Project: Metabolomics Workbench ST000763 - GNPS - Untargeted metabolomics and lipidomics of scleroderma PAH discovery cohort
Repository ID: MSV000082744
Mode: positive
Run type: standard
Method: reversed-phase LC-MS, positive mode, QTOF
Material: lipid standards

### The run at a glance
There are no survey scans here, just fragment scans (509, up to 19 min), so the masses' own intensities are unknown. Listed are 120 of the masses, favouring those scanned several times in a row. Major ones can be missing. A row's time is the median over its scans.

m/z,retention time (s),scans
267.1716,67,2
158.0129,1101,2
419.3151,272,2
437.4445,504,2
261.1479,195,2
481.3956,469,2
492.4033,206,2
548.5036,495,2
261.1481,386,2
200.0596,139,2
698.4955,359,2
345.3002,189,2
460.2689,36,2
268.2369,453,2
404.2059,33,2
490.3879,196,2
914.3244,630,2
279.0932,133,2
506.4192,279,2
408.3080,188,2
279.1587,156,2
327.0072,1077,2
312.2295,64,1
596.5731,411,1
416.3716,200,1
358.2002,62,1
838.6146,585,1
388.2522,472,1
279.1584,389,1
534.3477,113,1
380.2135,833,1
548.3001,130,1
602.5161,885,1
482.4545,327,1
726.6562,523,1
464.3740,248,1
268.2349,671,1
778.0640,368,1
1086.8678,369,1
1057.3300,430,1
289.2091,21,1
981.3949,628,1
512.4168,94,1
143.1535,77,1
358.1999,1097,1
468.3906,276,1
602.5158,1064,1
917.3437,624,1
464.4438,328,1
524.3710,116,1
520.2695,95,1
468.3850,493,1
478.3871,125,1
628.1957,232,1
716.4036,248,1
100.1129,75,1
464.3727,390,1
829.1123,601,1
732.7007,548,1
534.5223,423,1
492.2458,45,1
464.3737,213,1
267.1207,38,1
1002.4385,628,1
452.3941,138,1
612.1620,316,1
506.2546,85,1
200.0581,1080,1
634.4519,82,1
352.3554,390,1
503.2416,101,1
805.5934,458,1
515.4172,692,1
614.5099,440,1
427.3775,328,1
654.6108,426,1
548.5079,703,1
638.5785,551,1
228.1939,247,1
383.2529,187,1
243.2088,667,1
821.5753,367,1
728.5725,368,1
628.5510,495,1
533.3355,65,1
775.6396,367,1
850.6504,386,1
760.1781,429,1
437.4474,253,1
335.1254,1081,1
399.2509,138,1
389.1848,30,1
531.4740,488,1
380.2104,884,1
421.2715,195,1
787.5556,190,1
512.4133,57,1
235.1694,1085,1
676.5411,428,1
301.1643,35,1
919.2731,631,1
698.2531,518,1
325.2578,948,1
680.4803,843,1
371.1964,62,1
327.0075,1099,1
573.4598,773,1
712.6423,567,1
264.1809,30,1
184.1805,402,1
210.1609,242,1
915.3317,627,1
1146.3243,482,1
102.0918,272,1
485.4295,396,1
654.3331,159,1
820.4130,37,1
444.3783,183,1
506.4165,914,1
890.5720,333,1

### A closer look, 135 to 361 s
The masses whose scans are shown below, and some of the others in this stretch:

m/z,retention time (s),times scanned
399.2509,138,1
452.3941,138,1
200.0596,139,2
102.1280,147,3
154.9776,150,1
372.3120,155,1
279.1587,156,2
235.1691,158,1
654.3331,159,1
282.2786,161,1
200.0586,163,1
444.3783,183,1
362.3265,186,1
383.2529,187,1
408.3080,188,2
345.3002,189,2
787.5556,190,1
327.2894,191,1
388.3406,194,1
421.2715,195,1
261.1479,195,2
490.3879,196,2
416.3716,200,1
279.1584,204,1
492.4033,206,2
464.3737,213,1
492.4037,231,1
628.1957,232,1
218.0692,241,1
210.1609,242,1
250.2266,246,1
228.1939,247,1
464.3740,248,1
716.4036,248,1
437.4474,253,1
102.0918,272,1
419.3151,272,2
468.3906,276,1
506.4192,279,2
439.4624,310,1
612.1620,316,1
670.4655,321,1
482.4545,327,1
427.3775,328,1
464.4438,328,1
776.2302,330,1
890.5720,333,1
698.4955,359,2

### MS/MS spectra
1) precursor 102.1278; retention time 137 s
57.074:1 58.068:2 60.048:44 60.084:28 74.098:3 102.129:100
Best ion formula, uncertain: C6H16N+.

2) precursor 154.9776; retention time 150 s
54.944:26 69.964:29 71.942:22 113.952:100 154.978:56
Likely inorganic or metal-containing ion.

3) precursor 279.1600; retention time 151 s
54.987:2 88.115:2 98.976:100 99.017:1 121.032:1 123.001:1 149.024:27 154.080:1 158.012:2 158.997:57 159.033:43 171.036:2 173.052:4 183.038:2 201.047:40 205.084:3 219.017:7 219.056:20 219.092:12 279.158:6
Likely calcium adduct ion: CaC10H27N2O4+.

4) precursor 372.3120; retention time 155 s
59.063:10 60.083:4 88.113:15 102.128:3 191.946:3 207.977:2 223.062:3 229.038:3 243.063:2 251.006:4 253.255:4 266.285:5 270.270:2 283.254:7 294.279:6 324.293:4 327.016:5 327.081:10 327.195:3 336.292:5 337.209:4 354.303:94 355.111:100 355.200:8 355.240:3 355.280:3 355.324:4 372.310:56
Best ion formula, uncertain: C21H42NO4+.

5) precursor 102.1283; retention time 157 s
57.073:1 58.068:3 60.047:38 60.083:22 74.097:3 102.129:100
Best ion formula, uncertain: C6H16N+.

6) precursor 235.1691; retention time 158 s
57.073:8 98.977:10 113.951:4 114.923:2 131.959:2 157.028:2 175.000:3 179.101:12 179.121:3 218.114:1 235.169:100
Composition C15H23O2+; not identified further. This scan alone may not settle the call.

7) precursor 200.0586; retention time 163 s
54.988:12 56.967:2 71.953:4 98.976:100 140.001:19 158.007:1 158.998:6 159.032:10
Likely calcium adduct ion: CaC7H14NO3+.

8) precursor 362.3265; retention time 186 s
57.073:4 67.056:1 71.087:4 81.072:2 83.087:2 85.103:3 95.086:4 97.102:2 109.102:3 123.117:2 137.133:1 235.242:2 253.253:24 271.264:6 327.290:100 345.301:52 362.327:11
Probably MG 17:0, C20H40O4, as [M+NH4]+.
Assigned peaks: 95.086 C7H11+; 253.253 C17H33O+; 271.264 C17H35O2+ (loss of C3H9NO2); 327.290 C20H39O3+ (loss of H2O + NH3); 345.301 C20H41O4+ (loss of NH3); 362.327 precursor

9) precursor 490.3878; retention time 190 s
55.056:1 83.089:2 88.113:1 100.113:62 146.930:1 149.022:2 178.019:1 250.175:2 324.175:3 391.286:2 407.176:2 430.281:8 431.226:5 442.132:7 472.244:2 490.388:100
Ion C30H52NO4+, likely [M+H]+ of C30H51NO4; structure open. This scan alone may not settle the call.
Assigned peaks: 100.113 C6H14N+; 490.388 precursor

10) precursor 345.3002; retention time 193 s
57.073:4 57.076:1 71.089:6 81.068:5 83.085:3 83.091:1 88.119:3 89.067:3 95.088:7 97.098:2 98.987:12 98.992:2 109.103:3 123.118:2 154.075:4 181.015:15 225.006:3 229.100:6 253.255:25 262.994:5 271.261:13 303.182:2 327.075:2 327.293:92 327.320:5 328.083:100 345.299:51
Appears at about the same time as scan 8, and the two masses fit one molecule, C20H40O4, as [M+NH4]+ there and [M+H]+ here. So this ion is probably C20H41O4+.

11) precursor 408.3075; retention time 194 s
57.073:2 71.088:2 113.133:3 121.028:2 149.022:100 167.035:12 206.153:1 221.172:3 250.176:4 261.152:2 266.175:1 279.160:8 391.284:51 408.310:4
Ion C24H42NO4+, likely [M+NH4]+ of C24H38O4; structure open.
Assigned peaks: 149.022 C8H5O3+; 167.035 C8H7O4+; 279.160 C16H23O4+ (loss of C8H19N); 391.284 C24H39O4+ (loss of NH3); 408.310 precursor

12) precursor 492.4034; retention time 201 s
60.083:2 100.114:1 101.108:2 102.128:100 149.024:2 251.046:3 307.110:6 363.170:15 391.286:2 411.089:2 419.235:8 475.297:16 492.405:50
Best ion formula, uncertain: C28H55NNaO4+. This ion alone may not settle the call.
Assigned peaks: 102.128 C6H16N+; 492.405 precursor

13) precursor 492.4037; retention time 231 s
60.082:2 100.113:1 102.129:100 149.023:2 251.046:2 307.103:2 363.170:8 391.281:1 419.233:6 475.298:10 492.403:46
Best ion formula, uncertain: C28H55NNaO4+. This ion alone may not settle the call.
Assigned peaks: 102.129 C6H16N+; 492.403 precursor

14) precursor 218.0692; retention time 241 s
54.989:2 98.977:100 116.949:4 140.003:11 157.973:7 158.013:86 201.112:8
Likely calcium adduct ion: CaC5H17NO4Na+.

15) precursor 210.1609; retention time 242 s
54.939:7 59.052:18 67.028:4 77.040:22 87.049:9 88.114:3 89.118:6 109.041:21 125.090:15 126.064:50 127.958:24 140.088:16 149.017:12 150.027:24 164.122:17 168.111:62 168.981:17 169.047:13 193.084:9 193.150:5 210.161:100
Best ion formula, uncertain: C11H20N3O+. This scan alone may not settle the call. Much of the strong signal is not assigned to this ion.

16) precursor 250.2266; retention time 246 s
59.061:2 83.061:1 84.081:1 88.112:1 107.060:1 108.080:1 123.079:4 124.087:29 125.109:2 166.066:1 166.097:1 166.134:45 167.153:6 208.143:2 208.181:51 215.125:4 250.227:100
Ion C15H28N3+, likely [M+H]+ of C15H27N3; structure open.
Assigned peaks: 59.061 C2H7N2+ (loss of C13H21N); 124.087 C6H10N3+ (loss of C9H18); 166.134 C9H16N3+ (loss of C6H12); 167.153 C10H19N2+ (loss of C5H9N); 208.181 C12H22N3+ (loss of C3H6); 250.227 precursor

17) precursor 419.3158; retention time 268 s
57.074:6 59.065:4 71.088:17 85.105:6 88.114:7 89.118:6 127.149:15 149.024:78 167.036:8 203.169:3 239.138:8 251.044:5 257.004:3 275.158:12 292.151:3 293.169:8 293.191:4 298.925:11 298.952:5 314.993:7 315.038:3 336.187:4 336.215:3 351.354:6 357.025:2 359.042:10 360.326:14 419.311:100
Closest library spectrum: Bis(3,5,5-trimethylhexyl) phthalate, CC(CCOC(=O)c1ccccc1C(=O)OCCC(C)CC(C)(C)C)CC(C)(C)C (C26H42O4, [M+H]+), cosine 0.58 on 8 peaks; too weak to name it. Small ions: 127.149 C9H19+.

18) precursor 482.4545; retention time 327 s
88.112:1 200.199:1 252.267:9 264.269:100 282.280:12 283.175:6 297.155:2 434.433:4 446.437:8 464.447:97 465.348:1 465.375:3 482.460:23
Level 3: Cer 18:1;O2/12:0 | C30H59NO3 | [M+H]+.
Assigned peaks: 252.267 C17H34N+; 264.269 C18H34N+; 282.280 C18H36NO+; 446.437 C30H56NO+ (loss of 2 H2O); 464.447 C30H58NO2+ (loss of H2O); 482.460 precursor

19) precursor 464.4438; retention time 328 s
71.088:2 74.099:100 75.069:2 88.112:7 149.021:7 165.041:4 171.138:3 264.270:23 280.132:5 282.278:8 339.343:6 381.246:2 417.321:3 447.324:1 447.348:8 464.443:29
Comes out with scan 18, and the two masses fit one molecule, C30H59NO3, as [M+H]+ there and [M+H-H2O]+ here. The ion is then C30H58NO2+.

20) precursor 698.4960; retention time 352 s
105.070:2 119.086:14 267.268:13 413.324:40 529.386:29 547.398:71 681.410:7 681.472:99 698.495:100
Best ion formula, uncertain: C42H68NO7+.
Assigned peaks: 119.086 C9H11+; 267.268 C18H35O+; 413.324 C24H45O5+; 529.386 C33H53O5+ (loss of C9H15NO2); 547.398 C33H55O6+ (loss of C9H13NO); 681.472 C42H65O7+ (loss of NH3); 698.495 precursor
Structure candidates for C42H64O7 [M+NH4]+, most likely first: CCCCCCCCCCCCCCCCCC(=O)OCC(O)C1OC(c2ccc(C)c(C)c2)OC2COC(c3ccc(C)c(C)c3)OC21: 0.23; not listed: 0.77

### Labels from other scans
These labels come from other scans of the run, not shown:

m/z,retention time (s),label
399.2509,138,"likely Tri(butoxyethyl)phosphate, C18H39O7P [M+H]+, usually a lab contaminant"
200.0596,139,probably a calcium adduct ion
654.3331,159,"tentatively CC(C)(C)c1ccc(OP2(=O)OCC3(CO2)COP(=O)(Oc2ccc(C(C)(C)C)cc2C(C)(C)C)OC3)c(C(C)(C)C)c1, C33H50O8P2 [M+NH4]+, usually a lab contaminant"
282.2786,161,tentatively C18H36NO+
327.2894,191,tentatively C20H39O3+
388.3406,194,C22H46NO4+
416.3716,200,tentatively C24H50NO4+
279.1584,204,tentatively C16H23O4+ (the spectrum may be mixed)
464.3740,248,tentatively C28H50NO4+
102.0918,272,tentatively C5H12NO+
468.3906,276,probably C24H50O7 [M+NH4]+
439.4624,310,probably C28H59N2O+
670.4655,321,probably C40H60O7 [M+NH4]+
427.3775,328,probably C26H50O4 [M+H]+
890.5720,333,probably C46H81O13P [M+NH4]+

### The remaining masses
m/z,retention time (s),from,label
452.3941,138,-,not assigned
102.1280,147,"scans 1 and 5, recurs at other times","tentatively C6H16N+ (perhaps background, or a peak's tail)"
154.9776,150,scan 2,probably an inorganic or metal-containing ion
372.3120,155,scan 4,tentatively C21H42NO4+
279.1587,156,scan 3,probably a calcium adduct ion
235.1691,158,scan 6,probably C15H23O2+
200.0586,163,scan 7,probably a calcium adduct ion
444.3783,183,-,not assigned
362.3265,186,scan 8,"likely MG 17:0, C20H40O4 [M+NH4]+"
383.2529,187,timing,probably [M+K]+ of the molecule that gives 362.3265 (likely MG 17:0)
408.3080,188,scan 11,probably C24H38O4 [M+NH4]+
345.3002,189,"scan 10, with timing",probably [M+H]+ of the molecule that gives 362.3265 (likely MG 17:0)
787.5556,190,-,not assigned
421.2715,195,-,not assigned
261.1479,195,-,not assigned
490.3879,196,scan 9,probably C30H51NO4 [M+H]+
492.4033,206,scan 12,tentatively C28H55NNaO4+
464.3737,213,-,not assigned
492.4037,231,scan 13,tentatively C28H55NNaO4+
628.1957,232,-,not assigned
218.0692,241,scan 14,probably a calcium adduct ion
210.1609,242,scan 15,tentatively C11H20N3O+ (the spectrum may be mixed)
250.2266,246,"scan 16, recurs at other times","probably C15H27N3 [M+H]+ (perhaps background, or a peak's tail)"
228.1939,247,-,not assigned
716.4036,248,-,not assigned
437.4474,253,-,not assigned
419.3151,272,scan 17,not assigned
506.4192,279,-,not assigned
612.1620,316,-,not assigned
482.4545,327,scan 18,"Cer 18:1;O2/12:0, C30H59NO3 [M+H]+"
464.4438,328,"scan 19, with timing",probably [M+H-H2O]+ of the molecule that gives 482.4545 (Cer 18:1;O2/12:0)
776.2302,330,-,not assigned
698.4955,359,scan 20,tentatively C42H68NO7+

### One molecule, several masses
- At 186 s, 3 masses probably come from one molecule, likely MG 17:0 (C20H40O4): 362.3265 [M+NH4]+, 345.3002 [M+H]+ and 383.2529 [M+K]+.
- At 327 s, 2 masses probably come from one molecule, Cer 18:1;O2/12:0 (C30H59NO3): 482.4545 [M+H]+ and 464.4438 [M+H-H2O]+.